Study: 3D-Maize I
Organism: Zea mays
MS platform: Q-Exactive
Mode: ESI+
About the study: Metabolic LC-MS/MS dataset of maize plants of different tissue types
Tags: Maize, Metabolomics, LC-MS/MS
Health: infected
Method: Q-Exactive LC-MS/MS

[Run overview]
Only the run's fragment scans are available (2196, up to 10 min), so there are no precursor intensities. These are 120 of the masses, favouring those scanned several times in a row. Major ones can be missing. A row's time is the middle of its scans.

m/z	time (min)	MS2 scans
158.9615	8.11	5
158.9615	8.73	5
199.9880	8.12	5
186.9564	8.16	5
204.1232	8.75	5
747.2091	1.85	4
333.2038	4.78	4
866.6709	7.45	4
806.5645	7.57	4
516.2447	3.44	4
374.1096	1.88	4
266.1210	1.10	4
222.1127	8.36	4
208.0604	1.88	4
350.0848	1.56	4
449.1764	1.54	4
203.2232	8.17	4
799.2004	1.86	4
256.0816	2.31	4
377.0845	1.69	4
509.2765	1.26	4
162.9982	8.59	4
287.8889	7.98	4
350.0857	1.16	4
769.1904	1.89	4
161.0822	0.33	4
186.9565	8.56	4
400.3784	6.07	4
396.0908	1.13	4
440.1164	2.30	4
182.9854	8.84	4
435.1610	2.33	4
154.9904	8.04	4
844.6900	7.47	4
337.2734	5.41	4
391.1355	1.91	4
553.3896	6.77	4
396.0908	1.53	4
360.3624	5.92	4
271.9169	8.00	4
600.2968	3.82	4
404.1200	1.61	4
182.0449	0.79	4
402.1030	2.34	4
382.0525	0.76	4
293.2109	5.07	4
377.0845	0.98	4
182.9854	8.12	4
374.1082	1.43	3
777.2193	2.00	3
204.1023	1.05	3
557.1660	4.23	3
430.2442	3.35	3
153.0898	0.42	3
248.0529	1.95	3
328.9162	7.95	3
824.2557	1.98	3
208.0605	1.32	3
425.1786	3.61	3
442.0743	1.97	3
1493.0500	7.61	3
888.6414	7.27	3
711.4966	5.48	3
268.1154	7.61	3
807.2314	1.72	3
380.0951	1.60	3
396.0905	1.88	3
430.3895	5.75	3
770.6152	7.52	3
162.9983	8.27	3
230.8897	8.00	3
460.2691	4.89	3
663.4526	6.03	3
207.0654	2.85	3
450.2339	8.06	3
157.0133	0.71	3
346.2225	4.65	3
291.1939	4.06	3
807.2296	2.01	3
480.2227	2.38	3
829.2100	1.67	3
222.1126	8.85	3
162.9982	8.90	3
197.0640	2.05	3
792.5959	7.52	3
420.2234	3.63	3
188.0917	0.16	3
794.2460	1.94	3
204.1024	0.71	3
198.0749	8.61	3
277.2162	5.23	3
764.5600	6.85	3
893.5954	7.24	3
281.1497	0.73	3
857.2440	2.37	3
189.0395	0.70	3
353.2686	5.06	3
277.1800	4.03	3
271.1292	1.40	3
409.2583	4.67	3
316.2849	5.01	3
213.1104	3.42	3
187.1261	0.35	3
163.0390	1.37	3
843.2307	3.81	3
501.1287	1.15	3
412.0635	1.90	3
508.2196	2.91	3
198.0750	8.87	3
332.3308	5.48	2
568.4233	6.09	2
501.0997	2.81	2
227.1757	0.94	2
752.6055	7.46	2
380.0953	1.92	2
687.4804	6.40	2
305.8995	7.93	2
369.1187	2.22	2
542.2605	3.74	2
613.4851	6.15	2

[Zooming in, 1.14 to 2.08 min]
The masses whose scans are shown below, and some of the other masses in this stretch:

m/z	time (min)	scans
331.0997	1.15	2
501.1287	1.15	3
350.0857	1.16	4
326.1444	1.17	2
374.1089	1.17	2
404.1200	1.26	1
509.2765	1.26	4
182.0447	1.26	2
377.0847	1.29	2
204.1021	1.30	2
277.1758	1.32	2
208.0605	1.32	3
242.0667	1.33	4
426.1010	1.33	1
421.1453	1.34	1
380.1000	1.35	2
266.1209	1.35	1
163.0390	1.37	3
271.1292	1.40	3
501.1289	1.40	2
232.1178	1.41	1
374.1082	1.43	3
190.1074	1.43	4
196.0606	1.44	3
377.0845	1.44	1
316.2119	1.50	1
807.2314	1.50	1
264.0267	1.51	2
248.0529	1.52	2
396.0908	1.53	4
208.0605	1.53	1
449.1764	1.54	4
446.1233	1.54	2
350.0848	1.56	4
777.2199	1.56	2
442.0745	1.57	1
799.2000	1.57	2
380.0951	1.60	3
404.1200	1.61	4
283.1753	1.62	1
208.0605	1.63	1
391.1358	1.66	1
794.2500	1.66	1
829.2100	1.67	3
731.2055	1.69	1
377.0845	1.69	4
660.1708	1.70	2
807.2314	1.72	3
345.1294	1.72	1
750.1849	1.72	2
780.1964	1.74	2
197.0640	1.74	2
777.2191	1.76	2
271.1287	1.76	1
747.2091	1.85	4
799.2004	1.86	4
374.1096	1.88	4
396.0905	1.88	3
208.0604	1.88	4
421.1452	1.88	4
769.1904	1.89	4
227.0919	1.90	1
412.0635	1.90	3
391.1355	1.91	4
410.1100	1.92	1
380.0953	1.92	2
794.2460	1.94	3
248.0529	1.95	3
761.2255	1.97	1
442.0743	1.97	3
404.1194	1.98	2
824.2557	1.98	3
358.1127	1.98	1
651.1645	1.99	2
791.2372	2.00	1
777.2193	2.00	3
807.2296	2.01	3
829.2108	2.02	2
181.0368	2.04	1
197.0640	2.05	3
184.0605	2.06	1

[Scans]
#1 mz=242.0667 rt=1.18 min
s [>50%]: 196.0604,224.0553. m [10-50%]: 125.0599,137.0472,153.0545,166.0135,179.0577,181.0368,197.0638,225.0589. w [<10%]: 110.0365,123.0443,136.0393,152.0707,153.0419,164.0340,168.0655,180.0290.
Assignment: The ion is C10H12NO6+. Estimated probability 1.00.
Peak formulas, by exact mass:
123.0443 C7H7O2+ (loss of C3H5NO4)
125.0599 C7H9O2+ (loss of C3H3NO4)
136.0393 C7H6NO2+ (loss of C3H6O4)
137.0472 C7H7NO2+•
152.0707 C8H10NO2+ (loss of C2H2O4)
153.0545 C8H9O3+ (loss of C2H3NO3)
164.0340 C8H6NO3+ (loss of C2H6O3)
166.0135 C7H4NO4+ (loss of C3H8O2)
168.0655 C8H10NO3+ (loss of C2H2O3)
179.0577 C9H9NO3+•
180.0290 C8H6NO4+ (loss of C2H6O2)
181.0368 C8H7NO4+•
196.0604 C9H10NO4+ (loss of CH2O2)
224.0553 C10H10NO5+ (loss of H2O)

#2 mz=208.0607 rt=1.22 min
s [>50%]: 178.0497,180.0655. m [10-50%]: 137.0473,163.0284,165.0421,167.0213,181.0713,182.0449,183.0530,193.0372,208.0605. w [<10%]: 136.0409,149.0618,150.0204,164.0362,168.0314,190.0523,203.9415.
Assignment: The ion is C10H10NO4+. May be an in-source fragment. Estimated probability 1.00.
Peak formulas, by exact mass:
137.0473 C7H7NO2+•
165.0421 C8H7NO3+•
167.0213 C7H5NO4+•
178.0497 C9H8NO3+ (loss of CH2O)
180.0655 C9H10NO3+ (loss of CO)
182.0449 C8H8NO4+ (loss of C2H2)
183.0530 C8H9NO4+•
193.0372 C9H7NO4+•
208.0605 C10H10NO4+ (precursor)

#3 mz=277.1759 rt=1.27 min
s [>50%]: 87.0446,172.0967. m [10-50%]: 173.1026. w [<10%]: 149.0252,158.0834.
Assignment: Best ion formula, uncertain: C12H25N2O5+. Estimated probability 0.90.
Peak formulas, by exact mass:
87.0446 C4H7O2+ (loss of C8H18N2O3)
172.0967 C8H14NO3+ (loss of C4H11NO2)

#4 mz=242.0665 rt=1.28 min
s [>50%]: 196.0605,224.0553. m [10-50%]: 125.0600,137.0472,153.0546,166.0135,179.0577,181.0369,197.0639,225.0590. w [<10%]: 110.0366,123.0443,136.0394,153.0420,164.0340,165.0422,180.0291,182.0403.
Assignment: The ion is C10H12NO6+. Estimated probability 1.00.
Peak formulas, by exact mass:
123.0443 C7H7O2+ (loss of C3H5NO4)
125.0600 C7H9O2+ (loss of C3H3NO4)
136.0394 C7H6NO2+ (loss of C3H6O4)
137.0472 C7H7NO2+•
153.0546 C8H9O3+ (loss of C2H3NO3)
164.0340 C8H6NO3+ (loss of C2H6O3)
166.0135 C7H4NO4+ (loss of C3H8O2)
179.0577 C9H9NO3+•
180.0291 C8H6NO4+ (loss of C2H6O2)
181.0369 C8H7NO4+•
196.0605 C9H10NO4+ (loss of CH2O2)
224.0553 C10H10NO5+ (loss of H2O)

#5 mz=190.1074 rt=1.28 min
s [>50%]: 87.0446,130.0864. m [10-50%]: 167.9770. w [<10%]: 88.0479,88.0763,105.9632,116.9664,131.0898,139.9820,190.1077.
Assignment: The ion is C8H16NO4+. Estimated probability 1.00.
Peak formulas, by exact mass:
87.0446 C4H7O2+ (loss of C4H9NO2)
88.0763 C4H10NO+ (loss of C4H6O3)
130.0864 C6H12NO2+ (loss of C2H4O2)
190.1077 C8H16NO4+ (precursor)

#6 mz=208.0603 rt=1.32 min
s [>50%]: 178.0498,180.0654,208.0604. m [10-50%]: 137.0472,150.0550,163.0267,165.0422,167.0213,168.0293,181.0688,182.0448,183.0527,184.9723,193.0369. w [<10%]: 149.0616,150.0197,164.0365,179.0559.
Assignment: The ion is C10H10NO4+. May be an in-source fragment. Estimated probability 0.98.
Peak formulas, by exact mass:
137.0472 C7H7NO2+•
150.0197 C7H4NO3+ (loss of C3H6O)
150.0550 C8H8NO2+ (loss of C2H2O2)
163.0267 C8H5NO3+•
165.0422 C8H7NO3+•
167.0213 C7H5NO4+•
168.0293 C7H6NO4+ (loss of C3H4)
178.0498 C9H8NO3+ (loss of CH2O)
180.0654 C9H10NO3+ (loss of CO)
182.0448 C8H8NO4+ (loss of C2H2)
183.0527 C8H9NO4+•
193.0369 C9H7NO4+•
208.0604 C10H10NO4+ (precursor)

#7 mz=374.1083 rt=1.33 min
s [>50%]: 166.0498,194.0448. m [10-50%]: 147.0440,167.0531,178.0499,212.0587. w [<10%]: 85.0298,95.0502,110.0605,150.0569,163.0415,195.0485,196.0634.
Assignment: [M+H]+ of C15H19NO10. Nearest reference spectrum DIMBOA + O-Hex, COc1ccc2c(c1)OC(OC1OC(CO)C(O)C(O)C1O)C(=O)N2O; the fit is partial, so an isomer is as likely.
Peak formulas, by exact mass:
95.0502 C6H7O+
110.0605 C6H8NO+
166.0498 C8H8NO3+
178.0499 C9H8NO3+ (loss of C6H12O7)
194.0448 C9H8NO4+ (loss of C6H12O6)

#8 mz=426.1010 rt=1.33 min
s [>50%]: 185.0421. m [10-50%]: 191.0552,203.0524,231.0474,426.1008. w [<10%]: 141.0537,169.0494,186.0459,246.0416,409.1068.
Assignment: Ion C16H21NNaO11+, likely [M+Na]+ of C16H21NO11; structure open. Estimated probability 0.96.
Peak formulas, by exact mass:
169.0494 C8H9O4+
185.0421 C6H10NaO5+
191.0552 C7H11O6+
203.0524 C6H12NaO6+
231.0474 C7H12NaO7+ (loss of C9H9NO4)
426.1008 C16H21NNaO11+ (precursor)
Ranked candidates for C16H21NO11 [M+Na]+:
COc1ccc2c(c1OC)OC(OC1OC(CO)C(O)C(O)C1O)C(=O)N2O, p=0.46
COc1ccc2c(c1)OC(O)(C1(O)C(O)OC(CO)C(O)C1O)C(=O)N2OC, p=0.05
COc1cc2c(cc1OC)N(O)C(=O)C(OC1OC(CO)C(O)C(O)C1O)O2 (in silico), p=0.04
COc1c(CO)ccc2c1OC(OC1OC(CO)C(O)C(O)C1O)C(=O)N2O, p=0.04
something else, p=0.41

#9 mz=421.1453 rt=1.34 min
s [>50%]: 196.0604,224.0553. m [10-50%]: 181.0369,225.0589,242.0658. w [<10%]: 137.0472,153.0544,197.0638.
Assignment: [M+NH4]+ of C16H21NO11; probably COc1ccc2c(c1OC)OC(OC1OC(CO)C(O)C(O)C1O)C(=O)N2O or a near isomer. Estimated probability 0.72.
Peak formulas, by exact mass:
153.0544 C8H9O3+
181.0369 C8H7NO4+•
196.0604 C9H10NO4+
224.0553 C10H10NO5+ (loss of C6H15NO6)
242.0658 C10H12NO6+ (loss of C6H13NO5)

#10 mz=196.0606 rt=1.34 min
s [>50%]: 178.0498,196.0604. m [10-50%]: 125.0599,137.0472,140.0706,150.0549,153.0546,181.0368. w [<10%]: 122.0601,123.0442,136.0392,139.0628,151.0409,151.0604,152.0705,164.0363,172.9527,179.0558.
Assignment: The ion is C9H10NO4+. Estimated probability 1.00.
Peak formulas, by exact mass:
122.0601 C7H8NO+ (loss of C2H2O3)
123.0442 C7H7O2+ (loss of C2H3NO2)
125.0599 C7H9O2+ (loss of C2HNO2)
136.0392 C7H6NO2+ (loss of C2H4O2)
137.0472 C7H7NO2+•
140.0706 C7H10NO2+ (loss of C2O2)
150.0549 C8H8NO2+ (loss of CH2O2)
152.0705 C8H10NO2+ (loss of CO2)
153.0546 C8H9O3+ (loss of HNCO)
178.0498 C9H8NO3+ (loss of H2O)
181.0368 C8H7NO4+•
196.0604 C9H10NO4+ (precursor)

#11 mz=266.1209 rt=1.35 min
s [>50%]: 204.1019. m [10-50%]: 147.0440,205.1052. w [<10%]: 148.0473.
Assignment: Ion C14H20NO2S+, likely [M]+ of C14H20NO2S; structure open. Estimated probability 0.87.
Peak formulas, by exact mass:
147.0440 C9H7O2+ (loss of C5H13NS)
204.1019 C12H14NO2+ (loss of C2H6S)
Ranked candidates for C14H20NO2S [M]+:
C[S+](C)CCCNC(=O)C=Cc1ccc(O)cc1 (in silico), p=0.24
something else, p=0.76

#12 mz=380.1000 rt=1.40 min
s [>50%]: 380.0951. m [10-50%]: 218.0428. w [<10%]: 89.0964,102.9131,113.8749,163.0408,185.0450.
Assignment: Small ions: 89.0964 C5H13O+. Candidate ion formulas, none certain: C12H25NNaO7P2+ 0.25.

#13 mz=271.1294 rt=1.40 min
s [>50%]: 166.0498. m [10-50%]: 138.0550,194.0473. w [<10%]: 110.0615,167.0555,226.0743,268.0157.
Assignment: Ion C12H19N2O5+, likely [M+H]+ of C12H18N2O5; structure open. This scan alone may not settle the call. Estimated probability 0.75.
Peak formulas, by exact mass:
138.0550 C7H8NO2+ (loss of C5H11NO3)
166.0498 C8H8NO3+ (loss of C4H11NO2)

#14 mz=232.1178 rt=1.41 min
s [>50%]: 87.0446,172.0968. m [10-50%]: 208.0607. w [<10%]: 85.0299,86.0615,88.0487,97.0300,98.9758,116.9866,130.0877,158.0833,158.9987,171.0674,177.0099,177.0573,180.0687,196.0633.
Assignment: Best ion formula, uncertain: C10H18NO5+. Another ion of the same compound would help confirm this. Estimated probability 0.67.
Peak formulas, by exact mass:
87.0446 C4H7O2+ (loss of C6H11NO3)
172.0968 C8H14NO3+ (loss of C2H4O2)

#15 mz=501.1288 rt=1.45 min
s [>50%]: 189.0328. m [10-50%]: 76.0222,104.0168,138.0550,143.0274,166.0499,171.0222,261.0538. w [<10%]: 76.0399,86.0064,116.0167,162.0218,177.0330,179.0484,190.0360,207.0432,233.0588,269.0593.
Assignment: Best ion formula, uncertain: C19H25N4O10S+. Estimated probability 0.64.
Peak formulas, by exact mass:
76.0222 C2H6NS+
76.0399 C2H6NO2+
86.0064 C3H4NS+
104.0168 C3H6NOS+
116.0167 C4H6NOS+
138.0550 C7H8NO2+
143.0274 C5H7N2OS+
162.0218 C5H8NO3S+
166.0499 C8H8NO3+
171.0222 C6H7N2O2S+
179.0484 C5H11N2O3S+
189.0328 C6H9N2O3S+

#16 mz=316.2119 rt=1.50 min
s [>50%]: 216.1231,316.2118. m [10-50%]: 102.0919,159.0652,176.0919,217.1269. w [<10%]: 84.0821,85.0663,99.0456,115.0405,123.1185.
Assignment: Tentatively COC(=O)CCC(=O)OCCN1C(C)(C)CC(O)CC1(C)C or a related isomer (C16H29NO5, [M+H]+). This scan alone may not settle the call. Estimated probability 0.52.
Peak formulas, by exact mass:
102.0919 C5H12NO+
159.0652 C7H11O4+ (loss of C9H19NO)
176.0919 C7H14NO4+ (loss of C9H16O)
216.1231 C10H18NO4+ (loss of C6H12O)
316.2118 C16H30NO5+ (precursor)
Ranked candidates for C16H29NO5 [M+H]+:
COC(=O)CCC(=O)OCCN1C(C)(C)CC(O)CC1(C)C, p=0.29
C=C(CC(=O)OC)OOCCN1C(C)(C)CC(O)CC1(C)C, p=0.06
COC(=O)CCC(=O)OCCN1C(C)(C)CCC(O)C1(C)C, p=0.04
COC(=O)CCC(=O)OC1CC(C)(C)N(CCO)C(C)(C)C1 (in silico), p=0.03
something else, p=0.58

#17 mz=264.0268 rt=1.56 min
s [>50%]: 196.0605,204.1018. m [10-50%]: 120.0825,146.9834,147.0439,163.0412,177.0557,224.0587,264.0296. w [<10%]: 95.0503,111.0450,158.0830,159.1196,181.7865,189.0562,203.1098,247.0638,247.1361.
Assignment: Small ions: 111.0450 C6H7O2+.

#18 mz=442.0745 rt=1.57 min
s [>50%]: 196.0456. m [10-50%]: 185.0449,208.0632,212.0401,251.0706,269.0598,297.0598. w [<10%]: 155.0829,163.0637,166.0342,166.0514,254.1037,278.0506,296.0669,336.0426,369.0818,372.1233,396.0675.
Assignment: Ion C16H21KNO11+, likely [M+K]+ of C16H21NO11; structure open. Another ion of the same compound would help confirm this. Estimated probability 0.84.
Peak formulas, by exact mass:
155.0829 C7H16KO+
166.0342 C4H8NO6+
185.0449 C8H9O5+
196.0456 C5H10NO7+
212.0401 C5H10NO8+
251.0706 C14H14KNO+•
254.1037 C12H16NO5+ (loss of C4H5KO6)
278.0506 C9H12NO9+ (loss of C7H9KO2)
369.0818 C16H17O10+

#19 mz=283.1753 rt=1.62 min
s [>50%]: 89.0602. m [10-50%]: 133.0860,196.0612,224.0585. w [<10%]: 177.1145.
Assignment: [M+H]+ of C12H26O7, probably Hexaethylene glycol, OCCOCCOCCOCCOCCOCCO. This scan alone may not settle the call. Estimated probability 0.87.
Peak formulas, by exact mass:
89.0602 C4H9O2+ from *CCOCCO
133.0860 C6H13O3+ from *CCOCCOCCO
Ranked candidates for C12H26O7 [M+H]+:
Hexaethylene glycol, OCCOCCOCCOCCOCCOCCO, p=0.87
something else, p=0.13

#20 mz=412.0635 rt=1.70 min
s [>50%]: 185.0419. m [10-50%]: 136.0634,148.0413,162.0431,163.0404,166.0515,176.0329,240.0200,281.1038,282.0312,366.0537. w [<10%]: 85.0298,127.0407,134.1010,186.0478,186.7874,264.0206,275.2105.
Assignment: The ion is C15H19KNO10+. Another ion of the same compound would help confirm this.

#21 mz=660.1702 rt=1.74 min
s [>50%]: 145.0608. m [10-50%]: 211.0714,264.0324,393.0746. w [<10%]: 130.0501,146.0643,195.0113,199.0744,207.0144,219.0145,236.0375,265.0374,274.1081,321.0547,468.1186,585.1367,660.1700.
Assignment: Ion C26H34N3O15S+, likely [M+H]+ of C26H33N3O15S; structure open. Estimated probability 0.88. Class: Carboxylic acids and derivatives.
Peak formulas, by exact mass:
130.0501 C5H8NO3+
145.0608 C5H9N2O3+
195.0113 C9H7O3S+
207.0144 C6H7O8+
211.0714 C9H11N2O4+
219.0145 C7H7O8+
393.0746 C17H17N2O7S+
468.1186 C17H26NO12S+ (loss of C9H8N2O3)
660.1700 C26H34N3O15S+ (precursor)

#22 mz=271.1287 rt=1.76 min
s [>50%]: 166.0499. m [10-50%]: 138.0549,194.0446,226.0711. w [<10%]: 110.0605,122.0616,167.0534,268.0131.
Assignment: Best ion formula, uncertain: C12H19N2O5+. Estimated probability 0.52.
Peak formulas, by exact mass:
110.0605 C6H8NO+ (loss of C6H11NO4)
138.0549 C7H8NO2+ (loss of C5H11NO3)
166.0499 C8H8NO3+ (loss of C4H11NO2)
194.0446 C9H8NO4+
226.0711 C10H12NO5+ (loss of C2H7N)
Ranked candidates for C12H15NO5 [M+NH4]+:
CCOC1Oc2cc(OC)ccc2N(OC)C1=O (in silico), p=0.11
something else, p=0.89

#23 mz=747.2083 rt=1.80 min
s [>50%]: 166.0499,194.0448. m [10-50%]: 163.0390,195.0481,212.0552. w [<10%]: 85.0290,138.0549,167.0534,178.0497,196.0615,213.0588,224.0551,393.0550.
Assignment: Best ion formula, uncertain: C30H39N2O20+. Estimated probability 0.88.
Peak formulas, by exact mass:
85.0290 C4H5O2+
138.0549 C7H8NO2+
163.0390 C9H7O3+
166.0499 C8H8NO3+
178.0497 C9H8NO3+
194.0448 C9H8NO4+
196.0615 C9H10NO4+
212.0552 C9H10NO5+
224.0551 C10H10NO5+

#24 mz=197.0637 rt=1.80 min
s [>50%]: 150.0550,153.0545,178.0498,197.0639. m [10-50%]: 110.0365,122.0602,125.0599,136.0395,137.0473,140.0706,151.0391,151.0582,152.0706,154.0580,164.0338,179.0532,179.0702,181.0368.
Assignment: Ion C9H10NO4+, likely [M+H]+ of C9H9NO4; structure open. The selected precursor is its M+1 isotope peak. Estimated probability 0.90.

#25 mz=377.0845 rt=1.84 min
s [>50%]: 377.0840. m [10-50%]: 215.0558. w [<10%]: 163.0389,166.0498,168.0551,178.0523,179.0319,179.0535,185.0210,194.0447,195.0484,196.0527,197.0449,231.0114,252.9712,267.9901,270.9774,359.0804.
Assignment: Tentatively Chlorogenic Acid, O=C(C=Cc1ccc(O)c(O)c1)OC1CC(O)(C(=O)O)CC(O)C1O or a related isomer (C16H18O9, [M+Na]+).

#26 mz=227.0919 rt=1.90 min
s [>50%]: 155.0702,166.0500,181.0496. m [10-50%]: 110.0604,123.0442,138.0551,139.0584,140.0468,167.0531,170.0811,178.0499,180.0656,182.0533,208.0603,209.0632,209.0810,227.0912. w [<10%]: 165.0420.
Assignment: Ion C11H15O5+, likely [M+H]+ of C11H14O5; structure open. Much of the strong signal is not assigned to this ion.

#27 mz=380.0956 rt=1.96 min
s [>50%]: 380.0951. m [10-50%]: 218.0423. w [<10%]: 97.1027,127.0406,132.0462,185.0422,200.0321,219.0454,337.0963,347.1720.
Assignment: Tentatively HMBOA + O-Hex, COc1ccc2c(c1)OC(OC1OC(CO)C(O)C(O)C1O)C(=O)N2 or a related isomer (C15H19NO9, [M+Na]+). Estimated probability 0.70.
Peak formulas, by exact mass:
185.0422 C6H10NaO5+ (loss of C9H9NO4)
200.0321 C9H7NNaO3+ (loss of C6H12O6)
218.0423 C9H9NNaO4+ (loss of C6H10O5)
380.0951 C15H19NNaO9+ (precursor)

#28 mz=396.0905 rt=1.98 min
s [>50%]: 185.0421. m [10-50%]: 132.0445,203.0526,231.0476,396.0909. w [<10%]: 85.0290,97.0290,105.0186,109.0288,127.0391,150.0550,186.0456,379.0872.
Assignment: Tentatively DIMBOA + O-Hex, COc1ccc2c(c1)OC(OC1OC(CO)C(O)C(O)C1O)C(=O)N2O or a related isomer (C15H19NO10, [M+Na]+). This scan alone may not settle the call. Estimated probability 0.64.
Peak formulas, by exact mass:
85.0290 C4H5O2+
97.0290 C5H5O2+
105.0186 C3H5O4+
109.0288 C6H5O2+
127.0391 C6H7O3+
132.0445 C8H6NO+
150.0550 C8H8NO2+
185.0421 C6H10NaO5+
203.0526 C6H12NaO6+ (loss of C9H7NO4)
231.0476 C7H12NaO7+ (loss of C8H7NO3)
396.0909 C15H19NNaO10+ (precursor)

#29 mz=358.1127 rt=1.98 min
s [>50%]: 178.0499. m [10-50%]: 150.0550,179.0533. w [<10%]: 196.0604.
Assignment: Appears at about the same time as scan 27, and together they fit one molecule, C15H19NO9, as [M+Na]+ there and [M+H]+ here. [M+H]+ of C15H19NO9; probably HMBOA + O-Hex, COc1ccc2c(c1)OC(OC1OC(CO)C(O)C(O)C1O)C(=O)N2 or a near isomer. Estimated probability 0.75.
Peak formulas, by exact mass:
150.0550 C8H8NO2+
178.0499 C9H8NO3+ (loss of C6H12O6)
196.0604 C9H10NO4+ (loss of C6H10O5)

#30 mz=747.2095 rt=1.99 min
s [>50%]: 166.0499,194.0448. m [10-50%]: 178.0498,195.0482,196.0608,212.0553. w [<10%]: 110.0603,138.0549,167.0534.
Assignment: Best ion formula, uncertain: C30H39N2O20+. Estimated probability 0.88.
Peak formulas, by exact mass:
110.0603 C6H8NO+
138.0549 C7H8NO2+
166.0499 C8H8NO3+
178.0498 C9H8NO3+
194.0448 C9H8NO4+
196.0608 C9H10NO4+
212.0553 C9H10NO5+

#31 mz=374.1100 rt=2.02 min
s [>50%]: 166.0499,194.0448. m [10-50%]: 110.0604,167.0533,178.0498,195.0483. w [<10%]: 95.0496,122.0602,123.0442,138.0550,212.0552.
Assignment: Comes out with scan 28, and together they fit one molecule, C15H19NO10, as [M+Na]+ there and [M+H]+ here. C15H19NO10, [M+H]+: DIMBOA + O-Hex or an isomer (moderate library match). COc1ccc2c(c1)OC(OC1OC(CO)C(O)C(O)C1O)C(=O)N2O.
Peak formulas, by exact mass:
95.0496 C6H7O+
110.0604 C6H8NO+
122.0602 C7H8NO+
138.0550 C7H8NO2+
166.0499 C8H8NO3+
178.0498 C9H8NO3+ (loss of C6H12O7)
194.0448 C9H8NO4+ (loss of C6H12O6)
212.0552 C9H10NO5+ (loss of C6H10O5)

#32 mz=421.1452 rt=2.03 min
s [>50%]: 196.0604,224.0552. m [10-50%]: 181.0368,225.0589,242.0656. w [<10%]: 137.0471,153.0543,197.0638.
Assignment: [M+NH4]+ of C16H21NO11; probably COc1ccc2c(c1OC)OC(OC1OC(CO)C(O)C(O)C1O)C(=O)N2O or a near isomer. Estimated probability 0.72.
Peak formulas, by exact mass:
153.0543 C8H9O3+
181.0368 C8H7NO4+•
196.0604 C9H10NO4+
224.0552 C10H10NO5+ (loss of C6H15NO6)
242.0656 C10H12NO6+ (loss of C6H13NO5)

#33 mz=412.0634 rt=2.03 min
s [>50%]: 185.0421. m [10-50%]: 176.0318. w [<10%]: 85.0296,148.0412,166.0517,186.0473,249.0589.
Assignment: Elutes with scan 28, and the two masses fit one molecule, C15H19NO10, as [M+Na]+ there and [M+K]+ here. The ion is then C15H19KNO10+.

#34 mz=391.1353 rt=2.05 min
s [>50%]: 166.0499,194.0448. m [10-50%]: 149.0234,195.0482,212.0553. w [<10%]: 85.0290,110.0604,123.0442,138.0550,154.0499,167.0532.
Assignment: Elutes with scan 28, and together they fit one molecule, C15H19NO10, as [M+Na]+ there and [M+NH4]+ here. [M+NH4]+ of C15H19NO10: DIMBOA + O-Hex, COc1ccc2c(c1)OC(OC1OC(CO)C(O)C(O)C1O)C(=O)N2O, or an isomer much like it. Estimated probability 0.90. Class: Organooxygen compounds.
Peak formulas, by exact mass:
85.0290 C4H5O2+
110.0604 C6H8NO+
123.0442 C7H7O2+
138.0550 C7H8NO2+
149.0234 C8H5O3+
154.0499 C7H8NO3+
166.0499 C8H8NO3+
194.0448 C9H8NO4+ (loss of C6H15NO6)
212.0553 C9H10NO5+ (loss of C6H13NO5)

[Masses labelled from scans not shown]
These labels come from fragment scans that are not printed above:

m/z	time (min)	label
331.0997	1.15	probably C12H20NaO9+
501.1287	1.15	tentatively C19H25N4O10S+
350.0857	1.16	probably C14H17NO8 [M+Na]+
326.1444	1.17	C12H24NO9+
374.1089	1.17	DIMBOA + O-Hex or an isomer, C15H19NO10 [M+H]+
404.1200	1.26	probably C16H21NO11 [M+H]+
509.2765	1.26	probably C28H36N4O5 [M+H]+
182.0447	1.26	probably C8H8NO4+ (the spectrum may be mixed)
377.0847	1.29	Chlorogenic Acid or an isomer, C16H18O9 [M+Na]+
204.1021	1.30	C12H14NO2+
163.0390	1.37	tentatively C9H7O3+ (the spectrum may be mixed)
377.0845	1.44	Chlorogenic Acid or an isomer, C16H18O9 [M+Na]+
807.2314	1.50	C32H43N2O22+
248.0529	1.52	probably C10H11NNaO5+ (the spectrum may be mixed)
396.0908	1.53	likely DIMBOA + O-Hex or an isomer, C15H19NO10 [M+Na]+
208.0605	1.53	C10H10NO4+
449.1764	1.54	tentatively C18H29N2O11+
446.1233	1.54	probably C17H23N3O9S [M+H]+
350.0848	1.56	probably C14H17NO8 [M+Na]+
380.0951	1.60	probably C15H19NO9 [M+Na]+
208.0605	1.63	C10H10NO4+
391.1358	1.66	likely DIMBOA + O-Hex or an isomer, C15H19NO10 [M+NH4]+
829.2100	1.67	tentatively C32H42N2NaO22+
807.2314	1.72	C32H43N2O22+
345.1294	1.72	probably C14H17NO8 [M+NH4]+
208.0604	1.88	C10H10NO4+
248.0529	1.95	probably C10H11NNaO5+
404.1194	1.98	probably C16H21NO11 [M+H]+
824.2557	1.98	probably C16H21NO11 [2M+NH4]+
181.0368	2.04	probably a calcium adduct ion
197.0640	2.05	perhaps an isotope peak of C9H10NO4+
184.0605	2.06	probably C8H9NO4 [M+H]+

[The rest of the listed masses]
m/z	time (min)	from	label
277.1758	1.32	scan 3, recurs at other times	tentatively C12H25N2O5+ (perhaps background, or a peak's tail)
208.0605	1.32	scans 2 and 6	C10H10NO4+
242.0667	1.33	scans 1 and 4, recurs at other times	C10H12NO6+ (perhaps background, or a peak's tail)
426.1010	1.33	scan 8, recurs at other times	probably C16H21NO11 [M+Na]+ (perhaps background, or a peak's tail)
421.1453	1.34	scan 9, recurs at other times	likely COc1ccc2c(c1OC)OC(OC1OC(CO)C(O)C(O)C1O)C(=O)N2O or an isomer, C16H21NO11 [M+NH4]+ (perhaps background, or a peak's tail)
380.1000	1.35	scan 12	no label
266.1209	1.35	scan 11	probably C14H20NO2S [M]+
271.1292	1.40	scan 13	probably C12H18N2O5 [M+H]+
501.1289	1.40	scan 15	tentatively C19H25N4O10S+
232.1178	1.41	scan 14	tentatively C10H18NO5+
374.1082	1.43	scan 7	tentatively DIMBOA + O-Hex or an isomer, C15H19NO10 [M+H]+
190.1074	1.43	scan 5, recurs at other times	C8H16NO4+ (perhaps background, or a peak's tail)
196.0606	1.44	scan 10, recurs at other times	C9H10NO4+ (perhaps background, or a peak's tail)
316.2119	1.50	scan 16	tentatively COC(=O)CCC(=O)OCCN1C(C)(C)CC(O)CC1(C)C or an isomer, C16H29NO5 [M+H]+, usually a lab contaminant
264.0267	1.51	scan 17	no label
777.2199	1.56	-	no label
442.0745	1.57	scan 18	probably C16H21NO11 [M+K]+
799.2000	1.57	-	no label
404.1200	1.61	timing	probably [M+H]+ of the molecule that gives 442.0745 (C16H21NO11)
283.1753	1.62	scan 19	likely Hexaethylene glycol, C12H26O7 [M+H]+, usually a lab contaminant
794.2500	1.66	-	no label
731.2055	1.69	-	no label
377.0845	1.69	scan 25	tentatively Chlorogenic Acid or an isomer, C16H18O9 [M+Na]+
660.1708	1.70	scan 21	probably C26H33N3O15S [M+H]+
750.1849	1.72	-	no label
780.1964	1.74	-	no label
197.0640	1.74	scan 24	perhaps an isotope peak of C9H10NO4+
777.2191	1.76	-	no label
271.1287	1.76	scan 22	tentatively C12H19N2O5+
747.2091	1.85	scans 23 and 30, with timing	probably [2M+H]+ of the molecule that gives 391.1355 (DIMBOA + O-Hex or an isomer)
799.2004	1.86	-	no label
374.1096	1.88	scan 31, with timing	probably [M+H]+ of the molecule that gives 391.1355 (DIMBOA + O-Hex or an isomer)
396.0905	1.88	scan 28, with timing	probably [M+Na]+ of the molecule that gives 391.1355 (DIMBOA + O-Hex or an isomer)
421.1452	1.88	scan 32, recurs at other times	likely COc1ccc2c(c1OC)OC(OC1OC(CO)C(O)C(O)C1O)C(=O)N2O or an isomer, C16H21NO11 [M+NH4]+ (perhaps background, or a peak's tail)
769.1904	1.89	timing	probably [2M+Na]+ of the molecule that gives 391.1355 (DIMBOA + O-Hex or an isomer)
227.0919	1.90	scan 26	probably C11H14O5 [M+H]+ (the spectrum may be mixed)
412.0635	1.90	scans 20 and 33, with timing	probably [M+K]+ of the molecule that gives 391.1355 (DIMBOA + O-Hex or an isomer)
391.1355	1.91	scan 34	DIMBOA + O-Hex or an isomer, C15H19NO10 [M+NH4]+
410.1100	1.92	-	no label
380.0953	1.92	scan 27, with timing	probably [M+Na]+ of the molecule that gives 358.1127 (likely HMBOA + O-Hex or an isomer)
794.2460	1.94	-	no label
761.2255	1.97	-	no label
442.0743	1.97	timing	probably [M+K]+ of the molecule that gives 404.1194 (C16H21NO11)
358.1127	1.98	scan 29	likely HMBOA + O-Hex or an isomer, C15H19NO9 [M+H]+
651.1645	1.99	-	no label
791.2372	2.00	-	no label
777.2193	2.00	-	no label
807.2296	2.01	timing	probably [2M+H]+ of the molecule that gives 824.2557 (C16H21NO11)
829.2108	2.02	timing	probably [2M+Na]+ of the molecule that gives 404.1194 (C16H21NO11)

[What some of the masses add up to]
- At 1.57 min, 2 masses probably come from one molecule, C16H21NO11: 442.0745 [M+K]+ and 404.1200 [M+H]+.
- At 1.91 min, 6 masses probably come from one molecule, DIMBOA + O-Hex or an isomer (C15H19NO10): 391.1355 [M+NH4]+, 374.1096 [M+H]+, 396.0905 [M+Na]+, 412.0635 [M+K]+, 747.2091 [2M+H]+ and 769.1904 [2M+Na]+.
- At 1.98 min, 3 masses probably come from one molecule, C16H21NO11: 404.1194 [M+H]+, 442.0743 [M+K]+ and 829.2108 [2M+Na]+.
- At 1.98 min, 2 masses probably come from one molecule, C16H21NO11: 824.2557 [2M+NH4]+ and 807.2296 [2M+H]+.
- At 1.98 min, 2 masses probably come from one molecule, likely HMBOA + O-Hex or an isomer (C15H19NO9): 358.1127 [M+H]+ and 380.0953 [M+Na]+.